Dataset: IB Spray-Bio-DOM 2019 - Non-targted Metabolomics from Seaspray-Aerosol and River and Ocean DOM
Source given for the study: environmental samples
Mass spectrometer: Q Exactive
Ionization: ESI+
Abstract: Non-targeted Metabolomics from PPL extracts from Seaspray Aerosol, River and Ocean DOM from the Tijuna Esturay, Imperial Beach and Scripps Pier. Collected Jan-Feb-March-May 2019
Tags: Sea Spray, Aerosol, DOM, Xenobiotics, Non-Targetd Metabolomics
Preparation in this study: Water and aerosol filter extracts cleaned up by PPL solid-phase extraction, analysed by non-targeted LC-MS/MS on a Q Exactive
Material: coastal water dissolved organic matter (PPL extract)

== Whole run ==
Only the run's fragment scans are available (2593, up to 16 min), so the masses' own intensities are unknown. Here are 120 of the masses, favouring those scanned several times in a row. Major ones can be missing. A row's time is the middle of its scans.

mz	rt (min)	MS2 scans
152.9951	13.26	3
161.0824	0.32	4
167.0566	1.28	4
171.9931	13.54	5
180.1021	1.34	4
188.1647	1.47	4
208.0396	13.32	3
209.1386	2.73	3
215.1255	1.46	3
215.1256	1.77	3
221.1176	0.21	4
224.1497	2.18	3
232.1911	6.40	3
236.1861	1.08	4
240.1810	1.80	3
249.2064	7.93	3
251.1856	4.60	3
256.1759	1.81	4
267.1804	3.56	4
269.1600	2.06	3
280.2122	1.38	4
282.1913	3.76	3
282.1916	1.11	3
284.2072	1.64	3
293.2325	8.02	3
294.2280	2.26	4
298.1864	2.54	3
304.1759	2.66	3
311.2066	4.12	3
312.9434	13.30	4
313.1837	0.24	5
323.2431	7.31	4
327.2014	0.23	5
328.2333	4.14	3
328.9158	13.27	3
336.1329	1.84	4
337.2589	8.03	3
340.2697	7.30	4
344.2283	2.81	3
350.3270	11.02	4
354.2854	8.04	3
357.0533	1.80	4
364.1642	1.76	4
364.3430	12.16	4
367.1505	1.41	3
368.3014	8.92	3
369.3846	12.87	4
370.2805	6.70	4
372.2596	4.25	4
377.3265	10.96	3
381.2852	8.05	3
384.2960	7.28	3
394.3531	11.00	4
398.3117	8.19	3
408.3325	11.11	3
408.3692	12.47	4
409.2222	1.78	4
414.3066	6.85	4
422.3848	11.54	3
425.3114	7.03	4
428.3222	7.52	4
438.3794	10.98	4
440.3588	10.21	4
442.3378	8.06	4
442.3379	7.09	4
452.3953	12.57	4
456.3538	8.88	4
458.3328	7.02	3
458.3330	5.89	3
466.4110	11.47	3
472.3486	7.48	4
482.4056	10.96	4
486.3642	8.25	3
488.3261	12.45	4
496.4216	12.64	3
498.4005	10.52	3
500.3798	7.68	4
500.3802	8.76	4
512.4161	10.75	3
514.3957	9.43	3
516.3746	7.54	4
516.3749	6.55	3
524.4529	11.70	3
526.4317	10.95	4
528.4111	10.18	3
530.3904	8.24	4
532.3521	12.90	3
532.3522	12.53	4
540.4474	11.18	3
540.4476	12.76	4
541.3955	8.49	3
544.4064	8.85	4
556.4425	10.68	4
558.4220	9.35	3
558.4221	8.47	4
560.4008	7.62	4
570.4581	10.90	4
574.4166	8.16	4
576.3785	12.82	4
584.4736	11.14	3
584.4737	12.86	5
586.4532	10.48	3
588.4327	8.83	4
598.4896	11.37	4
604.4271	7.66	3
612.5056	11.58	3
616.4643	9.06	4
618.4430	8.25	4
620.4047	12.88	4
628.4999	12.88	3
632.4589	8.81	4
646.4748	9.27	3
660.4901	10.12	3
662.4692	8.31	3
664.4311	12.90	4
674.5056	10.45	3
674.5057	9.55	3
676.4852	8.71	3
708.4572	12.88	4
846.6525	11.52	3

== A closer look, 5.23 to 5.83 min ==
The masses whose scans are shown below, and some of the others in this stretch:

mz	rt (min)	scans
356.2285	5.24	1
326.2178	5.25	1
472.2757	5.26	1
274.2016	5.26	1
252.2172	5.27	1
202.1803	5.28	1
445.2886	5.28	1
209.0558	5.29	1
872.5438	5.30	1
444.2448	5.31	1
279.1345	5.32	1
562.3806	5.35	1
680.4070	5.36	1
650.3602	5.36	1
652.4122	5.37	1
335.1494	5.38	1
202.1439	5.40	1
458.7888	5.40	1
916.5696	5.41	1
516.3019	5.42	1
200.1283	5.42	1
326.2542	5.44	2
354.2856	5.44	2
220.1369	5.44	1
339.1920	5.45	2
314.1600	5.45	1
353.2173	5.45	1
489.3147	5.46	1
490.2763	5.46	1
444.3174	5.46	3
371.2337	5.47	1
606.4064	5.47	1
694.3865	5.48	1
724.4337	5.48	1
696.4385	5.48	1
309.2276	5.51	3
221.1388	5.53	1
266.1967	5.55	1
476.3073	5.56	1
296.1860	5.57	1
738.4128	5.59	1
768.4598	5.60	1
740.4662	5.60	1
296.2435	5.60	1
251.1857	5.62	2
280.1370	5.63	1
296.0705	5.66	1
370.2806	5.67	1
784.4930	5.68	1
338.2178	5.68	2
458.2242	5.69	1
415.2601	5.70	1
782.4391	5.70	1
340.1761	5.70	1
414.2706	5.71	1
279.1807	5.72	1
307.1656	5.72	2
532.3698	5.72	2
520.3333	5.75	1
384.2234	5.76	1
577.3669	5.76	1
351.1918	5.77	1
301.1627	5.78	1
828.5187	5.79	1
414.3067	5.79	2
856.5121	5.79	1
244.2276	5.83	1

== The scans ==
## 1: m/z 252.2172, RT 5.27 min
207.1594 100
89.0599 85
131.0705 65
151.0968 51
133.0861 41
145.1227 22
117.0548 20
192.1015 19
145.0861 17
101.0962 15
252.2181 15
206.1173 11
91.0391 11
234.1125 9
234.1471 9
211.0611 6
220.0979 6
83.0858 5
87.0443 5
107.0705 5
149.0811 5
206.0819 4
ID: Likely formula C12H26O4 ([M+NH4]+, ion C12H30NO4+). Confidence 0.79.
Fragment ions: 83.0858 C6H11+; 87.0443 C4H7O2+; 89.0599 C4H9O2+; 91.0391 C3H7O3+; 101.0962 C6H13O+; 107.0705 C4H11O3+ (C8H19NO lost); 117.0548 C5H9O3+; 131.0705 C6H11O3+; 151.0968 C6H15O4+ (C6H15N lost); 207.1594 C10H23O4+ (C2H7N lost); 252.2181 C12H30NO4+ (precursor)

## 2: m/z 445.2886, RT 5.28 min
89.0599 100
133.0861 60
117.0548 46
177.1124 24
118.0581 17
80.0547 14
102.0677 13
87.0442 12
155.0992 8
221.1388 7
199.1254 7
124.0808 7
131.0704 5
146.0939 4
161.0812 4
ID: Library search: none. No confident formula. Low-mass fragments fit 131.0704 C6H11O3+, 117.0548 C5H9O3+, 89.0599 C4H9O2+, 87.0442 C4H7O2+.

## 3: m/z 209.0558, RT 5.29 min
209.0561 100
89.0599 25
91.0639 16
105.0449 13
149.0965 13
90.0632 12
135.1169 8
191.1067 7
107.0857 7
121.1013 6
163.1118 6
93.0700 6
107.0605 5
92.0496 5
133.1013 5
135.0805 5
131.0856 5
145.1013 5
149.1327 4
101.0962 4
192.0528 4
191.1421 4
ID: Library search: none. No confident formula. Low-mass fragments fit 107.0605 C6H7N2+, 105.0449 C6H5N2+, 101.0962 C6H13O+, 92.0496 C6H6N+, 89.0599 C4H9O2+.

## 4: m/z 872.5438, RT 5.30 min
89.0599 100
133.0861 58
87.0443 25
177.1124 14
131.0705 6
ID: Likely OCCOCCOCCOCCOCCOCCOCCOCCOCCOCCOCCOCCOCCOCCOCCOCCOCCOCCOCCO (C38H78O20, [M+NH4]+). Confidence 0.73. Likely class: Organooxygen compounds.
Ranked candidates for C38H78O20 [M+NH4]+: OCCOCCOCCOCCOCCOCCOCCOCCOCCOCCOCCOCCOCCOCCOCCOCCOCCOCCOCCO, p=73%; something else, p=27%
Fragment ions: 87.0443 C4H7O2+; 89.0599 C4H9O2+ from *CCOCCO; 131.0705 C6H11O3+; 177.1124 C8H17O4+ from *CCOCCOCCOCCO

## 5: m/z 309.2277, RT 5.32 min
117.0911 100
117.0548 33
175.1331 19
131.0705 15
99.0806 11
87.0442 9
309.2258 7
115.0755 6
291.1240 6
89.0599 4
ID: Likely formula C15H32O6 ([M+H]+, ion C15H33O6+). Confidence 0.98.
Ranked candidates for C15H32O6 [M+H]+: OCCCOCCCOCCCOCCCOCCCO, p=10%; PPG (5), CC(O)COC(C)COC(C)COC(C)COC(C)CO, p=5%; something else, p=85%
Fragment ions: 87.0442 C4H7O2+; 89.0599 C4H9O2+; 99.0806 C6H11O+; 115.0755 C6H11O2+; 117.0548 C5H9O3+; 117.0911 C6H13O2+ (C9H20O4 lost); 131.0705 C6H11O3+; 175.1331 C9H19O3+ (C6H14O3 lost); 309.2258 C15H33O6+ (precursor)

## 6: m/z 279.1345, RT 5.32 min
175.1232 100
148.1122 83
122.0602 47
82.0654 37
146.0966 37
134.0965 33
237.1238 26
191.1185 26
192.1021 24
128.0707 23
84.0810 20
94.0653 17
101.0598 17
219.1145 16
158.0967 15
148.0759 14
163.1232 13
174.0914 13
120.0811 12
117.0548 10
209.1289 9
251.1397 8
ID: Best ion formula, uncertain: C14H19N2O4+. Confidence 0.52.
Fragment ions: 82.0654 C5H8N+ (C9H11NO4 lost); 84.0810 C5H10N+ (C9H9NO4 lost); 94.0653 C6H8N+ (C8H11NO4 lost); 101.0598 C5H9O2+ (C9H10N2O2 lost); 117.0548 C5H9O3+ (C9H10N2O lost); 120.0811 C8H10N+ (C6H9NO4 lost); 122.0602 C7H8NO+ (C7H11NO3 lost); 128.0707 C6H10NO2+ (C8H9NO2 lost); 134.0965 C9H12N+ (C5H7NO4 lost); 146.0966 C10H12N+ (C4H7NO4 lost); 148.0759 C9H10NO+ (C5H9NO3 lost); 148.1122 C10H14N+ (C4H5NO4 lost); 158.0967 C11H12N+ (C3H7NO4 lost); 163.1232 C10H15N2+ (C4H4O4 lost); 174.0914 C11H12NO+ (C3H7NO3 lost); 175.1232 C11H15N2+ (C3H4O4 lost); 191.1185 C11H15N2O+ (C3H4O3 lost); 192.1021 C11H14NO2+ (C3H5NO2 lost); 209.1289 C11H17N2O2+ (C3H2O2 lost); 237.1238 C12H17N2O3+ (C2H2O lost); 251.1397 C13H19N2O3+ (CO lost)

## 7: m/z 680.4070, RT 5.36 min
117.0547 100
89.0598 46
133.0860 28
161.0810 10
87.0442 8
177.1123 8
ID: Tentatively COC(=O)COCCOCCOCCOCCOCCOCCOCCOCCOCCOCCOCCOCCOCCO (C29H58O16, [M+NH4]+). Confidence 0.69.
Ranked candidates for C29H58O16 [M+NH4]+: COC(=O)COCCOCCOCCOCCOCCOCCOCCOCCOCCOCCOCCOCCOCCO, p=69%; O=C(O)CCOCCOCCOCCOCCOCCOCCOCCOCCOCCOCCOCCOCCOCCO, p=3%; something else, p=28%
Fragment ions: 87.0442 C4H7O2+; 89.0598 C4H9O2+; 117.0547 C5H9O3+; 161.0810 C7H13O4+; 177.1123 C8H17O4+

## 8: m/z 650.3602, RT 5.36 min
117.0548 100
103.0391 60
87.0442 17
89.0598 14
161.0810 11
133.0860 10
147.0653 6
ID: Likely COC(=O)COCCOCCOCCOCCOCCOCCOCCOCCOCCOCCOCCOCC(=O)O (C27H52O16, [M+NH4]+). Confidence 0.71.
Ranked candidates for C27H52O16 [M+NH4]+: COC(=O)COCCOCCOCCOCCOCCOCCOCCOCCOCCOCCOCCOCC(=O)O, p=71%; something else, p=29%
Fragment ions: 87.0442 C4H7O2+; 89.0598 C4H9O2+; 103.0391 C4H7O3+; 117.0548 C5H9O3+ from *CCOCC(=O)OC; 147.0653 C6H11O4+; 161.0810 C7H13O4+ from *CCOCCOCC(=O)OC

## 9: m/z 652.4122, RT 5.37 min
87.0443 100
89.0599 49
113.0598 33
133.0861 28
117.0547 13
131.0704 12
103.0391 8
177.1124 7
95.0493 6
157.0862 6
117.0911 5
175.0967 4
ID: Tentatively HO-PEG14-OH, OCCOCCOCCOCCOCCOCCOCCOCCOCCOCCOCCOCCOCCOCCO (C28H58O15, [M+NH4]+). Confidence 0.68. Likely class: Organooxygen compounds.
Ranked candidates for C28H58O15 [M+NH4]+: HO-PEG14-OH, OCCOCCOCCOCCOCCOCCOCCOCCOCCOCCOCCOCCOCCOCCO, p=68%; something else, p=32%
Fragment ions: 87.0443 C4H7O2+; 89.0599 C4H9O2+; 95.0493 C6H7O+; 103.0391 C4H7O3+; 113.0598 C6H9O2+; 117.0547 C5H9O3+; 117.0911 C6H13O2+; 131.0704 C6H11O3+; 157.0862 C8H13O3+; 175.0967 C8H15O4+; 177.1124 C8H17O4+

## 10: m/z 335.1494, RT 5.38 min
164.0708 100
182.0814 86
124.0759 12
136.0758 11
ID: Best ion formula, uncertain: C18H23O6+. This ion alone may not settle the call. Much of the strong signal is not assigned to this ion.

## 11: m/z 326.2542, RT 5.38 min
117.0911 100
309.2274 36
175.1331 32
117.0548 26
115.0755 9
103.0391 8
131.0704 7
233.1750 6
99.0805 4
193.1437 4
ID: Comes out with scan 5, and together they fit one molecule, C15H32O6, as [M+H]+ there and [M+NH4]+ here. Tentatively PPG (5), CC(O)COC(C)COC(C)COC(C)COC(C)CO or a related isomer (C15H32O6, [M+NH4]+). Confidence 0.56.
Ranked candidates for C15H32O6 [M+NH4]+: PPG (5), CC(O)COC(C)COC(C)COC(C)COC(C)CO, p=33%; OCCCOCCCOCCCOCCCOCCCO, p=22%; CC(O)COCC(C)OCC(C)OCC(C)OCC(C)O (in silico), p=6%; CC(O)COC(C)COCC(C)OCC(C)OCC(C)O, p=4%; CC(O)COCC(C)OC(C)COCC(C)OC(C)CO, p=3%; something else, p=32%
Fragment ions: 99.0805 C6H11O+; 103.0391 C4H7O3+; 115.0755 C6H11O2+; 117.0548 C5H9O3+; 117.0911 C6H13O2+; 131.0704 C6H11O3+; 175.1331 C9H19O3+; 193.1437 C9H21O4+ (C6H15NO2 lost); 233.1750 C12H25O4+; 309.2274 C15H33O6+ (NH3 lost)

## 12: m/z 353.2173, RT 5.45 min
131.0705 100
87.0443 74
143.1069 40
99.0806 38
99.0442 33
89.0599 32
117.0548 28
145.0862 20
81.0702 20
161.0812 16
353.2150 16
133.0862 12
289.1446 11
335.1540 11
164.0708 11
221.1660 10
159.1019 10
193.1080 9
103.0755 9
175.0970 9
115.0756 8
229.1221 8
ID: Likely formula C16H32O8 ([M+H]+, ion C16H33O8+). Confidence 0.87.
Fragment ions: 81.0702 C6H9+; 87.0443 C4H7O2+; 89.0599 C4H9O2+; 99.0442 C5H7O2+; 99.0806 C6H11O+; 103.0755 C5H11O2+; 115.0756 C6H11O2+; 117.0548 C5H9O3+; 131.0705 C6H11O3+; 143.1069 C8H15O2+; 145.0862 C7H13O3+; 159.1019 C8H15O3+ (C8H18O5 lost); 161.0812 C7H13O4+ (C9H20O4 lost); 175.0970 C8H15O4+ (C8H18O4 lost); 193.1080 C8H17O5+ (C8H16O3 lost); 353.2150 C16H33O8+ (precursor)

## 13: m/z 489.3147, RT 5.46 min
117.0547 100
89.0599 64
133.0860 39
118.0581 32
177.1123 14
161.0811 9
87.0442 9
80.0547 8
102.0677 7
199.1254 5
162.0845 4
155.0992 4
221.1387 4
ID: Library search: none. No confident formula. Low-mass fragments fit 161.0811 C7H13O4+, 117.0547 C5H9O3+, 89.0599 C4H9O2+, 87.0442 C4H7O2+.

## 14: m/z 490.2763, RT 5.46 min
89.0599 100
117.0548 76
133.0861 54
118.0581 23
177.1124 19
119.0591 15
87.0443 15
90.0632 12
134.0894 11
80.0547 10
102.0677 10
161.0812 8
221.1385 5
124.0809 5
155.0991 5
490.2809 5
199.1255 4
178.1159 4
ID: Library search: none. Ranked ion formulas (unconfirmed): C22H40N3O9+, score 0.19. Low-mass fragments fit 161.0812 C7H13O4+, 117.0548 C5H9O3+, 89.0599 C4H9O2+, 87.0443 C4H7O2+.

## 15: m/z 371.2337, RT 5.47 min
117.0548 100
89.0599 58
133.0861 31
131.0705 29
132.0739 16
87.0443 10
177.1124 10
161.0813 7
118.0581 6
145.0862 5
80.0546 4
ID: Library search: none. No confident formula. Low-mass fragments fit 161.0813 C7H13O4+, 131.0705 C6H11O3+, 117.0548 C5H9O3+, 89.0599 C4H9O2+, 87.0443 C4H7O2+.

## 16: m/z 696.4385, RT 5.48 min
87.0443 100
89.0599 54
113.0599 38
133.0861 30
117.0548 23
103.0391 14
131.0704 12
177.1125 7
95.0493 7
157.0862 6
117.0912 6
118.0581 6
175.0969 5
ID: Tentatively HO-PEG15-OH, OCCOCCOCCOCCOCCOCCOCCOCCOCCOCCOCCOCCOCCOCCOCCO (C30H62O16, [M+NH4]+). Confidence 0.54.
Ranked candidates for C30H62O16 [M+NH4]+: HO-PEG15-OH, OCCOCCOCCOCCOCCOCCOCCOCCOCCOCCOCCOCCOCCOCCOCCO, p=54%; COC(COCCOCCOCCOCCOCCOCCOCCOCCOCCOCCOCCOCCOCCO)OC (in silico), p=3%; something else, p=43%
Fragment ions: 87.0443 C4H7O2+; 89.0599 C4H9O2+; 95.0493 C6H7O+; 103.0391 C4H7O3+; 113.0599 C6H9O2+; 117.0548 C5H9O3+; 117.0912 C6H13O2+; 131.0704 C6H11O3+; 157.0862 C8H13O3+; 175.0969 C8H15O4+; 177.1125 C8H17O4+

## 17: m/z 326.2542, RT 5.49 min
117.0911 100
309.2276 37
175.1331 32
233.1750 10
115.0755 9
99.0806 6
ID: Appears at about the same time as scan 5, and the two masses fit one molecule, C15H32O6, as [M+H]+ there and [M+NH4]+ here. Tentatively PPG (5), CC(O)COC(C)COC(C)COC(C)COC(C)CO or a related isomer (C15H32O6, [M+NH4]+). Confidence 0.57.
Ranked candidates for C15H32O6 [M+NH4]+: PPG (5), CC(O)COC(C)COC(C)COC(C)COC(C)CO, p=33%; OCCCOCCCOCCCOCCCOCCCO, p=22%; CC(O)COCC(C)OCC(C)OCC(C)OCC(C)O (in silico), p=6%; CC(O)COC(C)COCC(C)OCC(C)OCC(C)O, p=4%; CC(O)COCC(C)OC(C)COCC(C)OC(C)CO, p=3%; something else, p=32%
Fragment ions: 99.0806 C6H11O+; 115.0755 C6H11O2+; 117.0911 C6H13O2+; 175.1331 C9H19O3+; 233.1750 C12H25O4+; 309.2276 C15H33O6+ (NH3 lost)

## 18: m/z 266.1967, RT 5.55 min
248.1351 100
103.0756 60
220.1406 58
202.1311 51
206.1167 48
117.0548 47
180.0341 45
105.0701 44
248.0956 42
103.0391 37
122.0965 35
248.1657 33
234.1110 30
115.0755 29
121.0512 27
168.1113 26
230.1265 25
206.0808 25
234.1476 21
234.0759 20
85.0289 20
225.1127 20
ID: Best ion formula, uncertain: C12H28NO5+. This ion alone may not settle the call.

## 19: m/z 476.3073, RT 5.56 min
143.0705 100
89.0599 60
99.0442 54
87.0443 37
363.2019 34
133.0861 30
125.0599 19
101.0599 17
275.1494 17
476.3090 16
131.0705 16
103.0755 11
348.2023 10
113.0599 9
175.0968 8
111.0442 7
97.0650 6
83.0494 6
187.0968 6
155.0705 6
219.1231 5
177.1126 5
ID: Likely formula C20H42O11 ([M+NH4]+, ion C20H46NO11+). Confidence 0.81.
Ranked candidates for C20H42O11 [M+NH4]+: decaethylene glycol, OCCOCCOCCOCCOCCOCCOCCOCCOCCOCCO, p=12%; something else, p=88%
Fragment ions: 83.0494 C5H7O+; 87.0443 C4H7O2+; 89.0599 C4H9O2+; 97.0650 C6H9O+; 99.0442 C5H7O2+; 101.0599 C5H9O2+; 103.0755 C5H11O2+; 111.0442 C6H7O2+; 113.0599 C6H9O2+; 125.0599 C7H9O2+; 131.0705 C6H11O3+; 143.0705 C7H11O3+; 155.0705 C8H11O3+; 175.0968 C8H15O4+; 177.1126 C8H17O4+; 187.0968 C9H15O4+; 219.1231 C10H19O5+; 363.2019 C17H31O8+; 476.3090 C20H46NO11+ (precursor)

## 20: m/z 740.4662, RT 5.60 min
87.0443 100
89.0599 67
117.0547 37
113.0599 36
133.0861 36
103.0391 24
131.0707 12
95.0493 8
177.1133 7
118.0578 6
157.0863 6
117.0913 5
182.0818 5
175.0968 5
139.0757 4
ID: Tentatively HO-PEG16-OH, OCCOCCOCCOCCOCCOCCOCCOCCOCCOCCOCCOCCOCCOCCOCCOCCO (C32H66O17, [M+NH4]+). Confidence 0.59.
Ranked candidates for C32H66O17 [M+NH4]+: HO-PEG16-OH, OCCOCCOCCOCCOCCOCCOCCOCCOCCOCCOCCOCCOCCOCCOCCOCCO, p=59%; CCOC(O)COCCOCCOCCOCCOCCOCCOCCOCCOCCOCCOCCOCCOCCOCCO, p=5%; something else, p=36%
Fragment ions: 87.0443 C4H7O2+; 89.0599 C4H9O2+; 95.0493 C6H7O+; 103.0391 C4H7O3+; 113.0599 C6H9O2+; 117.0547 C5H9O3+; 117.0913 C6H13O2+; 131.0707 C6H11O3+; 139.0757 C8H11O2+; 157.0863 C8H13O3+; 175.0968 C8H15O4+; 177.1133 C8H17O4+; 182.0818 C9H12NO3+

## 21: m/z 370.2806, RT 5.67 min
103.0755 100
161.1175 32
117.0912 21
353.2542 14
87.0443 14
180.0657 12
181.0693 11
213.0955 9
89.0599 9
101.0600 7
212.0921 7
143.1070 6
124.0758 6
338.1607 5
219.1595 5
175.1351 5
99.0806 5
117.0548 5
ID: Likely formula C17H36O7 ([M+NH4]+, ion C17H40NO7+). Confidence 0.90.
Fragment ions: 87.0443 C4H7O2+; 89.0599 C4H9O2+; 99.0806 C6H11O+; 101.0600 C5H9O2+; 103.0755 C5H11O2+; 117.0548 C5H9O3+; 117.0912 C6H13O2+; 143.1070 C8H15O2+; 161.1175 C8H17O3+; 353.2542 C17H37O7+ (NH3 lost)

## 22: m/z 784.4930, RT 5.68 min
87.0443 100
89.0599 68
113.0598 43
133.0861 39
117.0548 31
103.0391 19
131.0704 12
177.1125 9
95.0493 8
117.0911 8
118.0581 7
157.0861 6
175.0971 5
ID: Tentatively HO-PEG17-OH, OCCOCCOCCOCCOCCOCCOCCOCCOCCOCCOCCOCCOCCOCCOCCOCCOCCO (C34H70O18, [M+NH4]+). Confidence 0.58.
Ranked candidates for C34H70O18 [M+NH4]+: HO-PEG17-OH, OCCOCCOCCOCCOCCOCCOCCOCCOCCOCCOCCOCCOCCOCCOCCOCCOCCO, p=58%; something else, p=42%
Fragment ions: 87.0443 C4H7O2+; 89.0599 C4H9O2+; 95.0493 C6H7O+; 103.0391 C4H7O3+; 113.0598 C6H9O2+; 117.0548 C5H9O3+; 117.0911 C6H13O2+; 131.0704 C6H11O3+; 157.0861 C8H13O3+; 175.0971 C8H15O4+; 177.1125 C8H17O4+

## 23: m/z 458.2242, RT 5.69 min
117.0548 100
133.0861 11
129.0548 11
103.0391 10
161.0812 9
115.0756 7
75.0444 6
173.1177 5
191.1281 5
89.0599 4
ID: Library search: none. Ranked ion formulas (unconfirmed): C18H36NO12+, score 0.83. Top candidate: [M+NH4]+ of C18H32O12. Under C18H36NO12+: peaks explained: 191.1281 C9H19O4+, 173.1177 C9H17O3+, 161.0812 C7H13O4+, 129.0548 C6H9O3+, 117.0548 C5H9O3+, 115.0756 C6H11O2+, 103.0391 C4H7O3+, 89.0599 C4H9O2+, 75.0444 C3H7O2+.

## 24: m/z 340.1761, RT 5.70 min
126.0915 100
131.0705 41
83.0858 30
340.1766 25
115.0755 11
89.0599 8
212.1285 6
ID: The ion is C17H26NO6+. Confidence 0.93.
Fragment ions: 83.0858 C6H11+; 89.0599 C4H9O2+; 115.0755 C6H11O2+; 126.0915 C7H12NO+; 131.0705 C6H11O3+; 212.1285 C11H18NO3+ (C6H8O3 lost); 340.1766 C17H26NO6+ (precursor)

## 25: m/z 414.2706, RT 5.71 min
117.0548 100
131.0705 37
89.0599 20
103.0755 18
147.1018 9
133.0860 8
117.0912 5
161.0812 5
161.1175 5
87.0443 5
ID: Likely formula C18H36O9 ([M+NH4]+, ion C18H40NO9+). Confidence 0.98.
Ranked candidates for C18H36O9 [M+NH4]+: COC(=O)COCCOCCOCCOCCOCCOCCOC(C)C, p=19%; CCOCCOCCOCCOCCOCCOCCOCCC(=O)OC, p=8%; something else, p=73%
Fragment ions: 87.0443 C4H7O2+; 89.0599 C4H9O2+; 103.0755 C5H11O2+; 117.0548 C5H9O3+; 117.0912 C6H13O2+; 131.0705 C6H11O3+; 147.1018 C7H15O3+; 161.0812 C7H13O4+; 161.1175 C8H17O3+

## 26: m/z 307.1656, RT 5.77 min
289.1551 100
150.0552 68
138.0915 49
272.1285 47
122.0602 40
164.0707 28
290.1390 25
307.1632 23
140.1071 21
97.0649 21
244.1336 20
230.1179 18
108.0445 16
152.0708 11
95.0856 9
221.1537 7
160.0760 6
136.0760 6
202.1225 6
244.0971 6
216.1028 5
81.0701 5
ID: The ion is C16H23N2O4+. Confidence 0.98.
Fragment ions: 81.0701 C6H9+; 95.0856 C7H11+; 97.0649 C6H9O+; 108.0445 C6H6NO+ (C10H17NO3 lost); 122.0602 C7H8NO+ (C9H15NO3 lost); 136.0760 C8H10NO+ (C8H13NO3 lost); 138.0915 C8H12NO+ (C8H11NO3 lost); 140.1071 C8H14NO+ (C8H9NO3 lost); 150.0552 C8H8NO2+ (C8H15NO2 lost); 152.0708 C8H10NO2+ (C8H13NO2 lost); 160.0760 C10H10NO+ (C6H13NO3 lost); 164.0707 C9H10NO2+ (C7H13NO2 lost); 202.1225 C13H16NO+ (C3H7NO3 lost); 216.1028 C13H14NO2+ (C3H9NO2 lost); 221.1537 C14H21O2+ (C2H2N2O2 lost); 230.1179 C14H16NO2+ (C2H7NO2 lost); 244.0971 C14H14NO3+; 244.1336 C15H18NO2+ (CH5NO2 lost); 272.1285 C16H18NO3+ (H2O + NH3 lost); 289.1551 C16H21N2O3+ (H2O lost); 290.1390 C16H20NO4+ (NH3 lost); 307.1632 C16H23N2O4+ (precursor)

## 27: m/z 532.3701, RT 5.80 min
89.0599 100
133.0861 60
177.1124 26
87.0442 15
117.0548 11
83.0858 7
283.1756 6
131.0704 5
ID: Likely formula C24H50O11 ([M+NH4]+, ion C24H54NO11+). Confidence 0.95.
Ranked candidates for C24H50O11 [M+NH4]+: CC(CO)OCC(C)OCC(C)OCC(C)OCCOCCOCCOCCOCCOCCO (in silico), p=8%; CCCCOCCOCCOCCOCCOCCOCCOCCOCCOCCOCCO, p=8%; CCC(C)OCCOCCOCCOCCOCCOCCOCCOCCOCCOCCO, p=4%; something else, p=80%
Fragment ions: 83.0858 C6H11+; 87.0442 C4H7O2+; 89.0599 C4H9O2+; 117.0548 C5H9O3+; 131.0704 C6H11O3+; 177.1124 C8H17O4+; 283.1756 C12H27O7+

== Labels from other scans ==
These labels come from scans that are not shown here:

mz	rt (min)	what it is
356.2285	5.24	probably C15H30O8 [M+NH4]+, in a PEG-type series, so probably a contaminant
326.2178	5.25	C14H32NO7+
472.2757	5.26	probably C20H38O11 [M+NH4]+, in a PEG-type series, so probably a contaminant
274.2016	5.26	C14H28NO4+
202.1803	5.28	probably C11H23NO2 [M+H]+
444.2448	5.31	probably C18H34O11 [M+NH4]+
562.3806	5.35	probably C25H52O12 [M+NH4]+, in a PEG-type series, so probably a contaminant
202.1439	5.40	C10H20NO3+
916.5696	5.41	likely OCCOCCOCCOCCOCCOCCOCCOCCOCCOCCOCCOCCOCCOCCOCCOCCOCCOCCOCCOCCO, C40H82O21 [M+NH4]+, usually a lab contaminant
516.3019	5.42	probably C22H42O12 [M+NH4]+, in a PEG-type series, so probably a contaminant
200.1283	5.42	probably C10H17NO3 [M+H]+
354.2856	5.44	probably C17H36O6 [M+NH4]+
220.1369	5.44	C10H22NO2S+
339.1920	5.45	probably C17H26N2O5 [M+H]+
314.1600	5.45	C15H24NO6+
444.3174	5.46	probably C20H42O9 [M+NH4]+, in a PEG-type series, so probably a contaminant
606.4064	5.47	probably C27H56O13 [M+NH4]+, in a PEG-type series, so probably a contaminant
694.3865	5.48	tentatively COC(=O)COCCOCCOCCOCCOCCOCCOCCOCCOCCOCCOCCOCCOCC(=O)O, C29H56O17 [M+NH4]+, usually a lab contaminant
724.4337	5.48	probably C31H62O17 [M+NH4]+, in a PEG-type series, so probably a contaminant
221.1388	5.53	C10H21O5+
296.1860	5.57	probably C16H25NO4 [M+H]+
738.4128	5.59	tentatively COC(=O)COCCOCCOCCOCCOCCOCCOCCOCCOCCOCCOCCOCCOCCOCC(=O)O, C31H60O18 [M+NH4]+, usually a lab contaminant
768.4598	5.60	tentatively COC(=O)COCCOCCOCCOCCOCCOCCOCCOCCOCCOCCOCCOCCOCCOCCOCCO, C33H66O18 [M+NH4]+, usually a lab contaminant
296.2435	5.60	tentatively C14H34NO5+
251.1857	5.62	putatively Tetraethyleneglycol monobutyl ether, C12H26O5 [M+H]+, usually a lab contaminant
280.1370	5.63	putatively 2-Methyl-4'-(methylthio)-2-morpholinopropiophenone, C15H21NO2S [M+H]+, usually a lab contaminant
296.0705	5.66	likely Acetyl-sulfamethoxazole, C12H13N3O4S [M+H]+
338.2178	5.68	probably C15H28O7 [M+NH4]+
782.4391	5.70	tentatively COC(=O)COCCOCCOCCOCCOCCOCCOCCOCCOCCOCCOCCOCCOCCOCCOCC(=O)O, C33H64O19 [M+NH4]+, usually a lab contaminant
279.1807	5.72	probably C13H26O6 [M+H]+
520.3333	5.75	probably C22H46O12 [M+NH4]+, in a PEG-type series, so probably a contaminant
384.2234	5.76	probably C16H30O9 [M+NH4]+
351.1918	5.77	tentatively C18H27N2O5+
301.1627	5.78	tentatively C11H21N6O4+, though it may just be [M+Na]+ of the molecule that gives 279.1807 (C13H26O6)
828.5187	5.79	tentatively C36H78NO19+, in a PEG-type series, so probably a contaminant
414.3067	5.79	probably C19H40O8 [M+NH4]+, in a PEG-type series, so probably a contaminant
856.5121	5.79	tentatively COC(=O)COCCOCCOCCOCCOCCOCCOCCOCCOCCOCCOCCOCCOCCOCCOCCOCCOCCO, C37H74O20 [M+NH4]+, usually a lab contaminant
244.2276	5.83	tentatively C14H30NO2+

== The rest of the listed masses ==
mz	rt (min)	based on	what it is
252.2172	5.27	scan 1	probably C12H26O4 [M+NH4]+
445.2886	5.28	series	probably an ethoxylated polymer, one of a series 44.026 Da apart in neutral mass
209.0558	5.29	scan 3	unassigned
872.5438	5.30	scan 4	likely OCCOCCOCCOCCOCCOCCOCCOCCOCCOCCOCCOCCOCCOCCOCCOCCOCCOCCOCCO, C38H78O20 [M+NH4]+, usually a lab contaminant
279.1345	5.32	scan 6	tentatively C14H19N2O4+
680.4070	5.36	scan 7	tentatively COC(=O)COCCOCCOCCOCCOCCOCCOCCOCCOCCOCCOCCOCCOCCO, C29H58O16 [M+NH4]+, usually a lab contaminant
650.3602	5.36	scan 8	likely COC(=O)COCCOCCOCCOCCOCCOCCOCCOCCOCCOCCOCCOCC(=O)O, C27H52O16 [M+NH4]+, usually a lab contaminant
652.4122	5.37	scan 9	tentatively HO-PEG14-OH, C28H58O15 [M+NH4]+, usually a lab contaminant
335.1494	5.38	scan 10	tentatively C18H23O6+ (the spectrum may be mixed)
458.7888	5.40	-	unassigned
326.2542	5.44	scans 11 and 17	tentatively PPG (5) or an isomer, C15H32O6 [M+NH4]+, usually a lab contaminant
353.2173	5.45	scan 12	probably C16H32O8 [M+H]+
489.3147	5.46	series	probably an ethoxylated polymer, one of a series 44.026 Da apart in neutral mass
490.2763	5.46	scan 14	unassigned
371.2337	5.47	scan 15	unassigned
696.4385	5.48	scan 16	tentatively HO-PEG15-OH, C30H62O16 [M+NH4]+, usually a lab contaminant
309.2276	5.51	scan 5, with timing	probably [M+H]+ of the molecule that gives 326.2542 (tentatively PPG (5) or an isomer), usually a lab contaminant
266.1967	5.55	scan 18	tentatively C12H28NO5+
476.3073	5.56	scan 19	probably C20H42O11 [M+NH4]+, in a PEG-type series, so probably a contaminant
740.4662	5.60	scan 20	tentatively HO-PEG16-OH, C32H66O17 [M+NH4]+, usually a lab contaminant
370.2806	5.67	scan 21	probably C17H36O7 [M+NH4]+, in a PEG-type series, so probably a contaminant
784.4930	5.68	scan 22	tentatively HO-PEG17-OH, C34H70O18 [M+NH4]+, usually a lab contaminant
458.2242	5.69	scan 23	unassigned
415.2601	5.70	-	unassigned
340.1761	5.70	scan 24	C17H26NO6+
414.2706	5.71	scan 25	probably C18H36O9 [M+NH4]+, in a PEG-type series, so probably a contaminant
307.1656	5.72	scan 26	C16H23N2O4+
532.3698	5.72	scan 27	probably C24H50O11 [M+NH4]+, in a PEG-type series, so probably a contaminant
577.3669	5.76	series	probably an ethoxylated polymer, one of a series 44.026 Da apart in neutral mass

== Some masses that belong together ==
- At 5.44 min, 2 masses probably come from one molecule, tentatively PPG (5) or an isomer (C15H32O6), usually a lab contaminant: 326.2542 [M+NH4]+ and 309.2276 [M+H]+.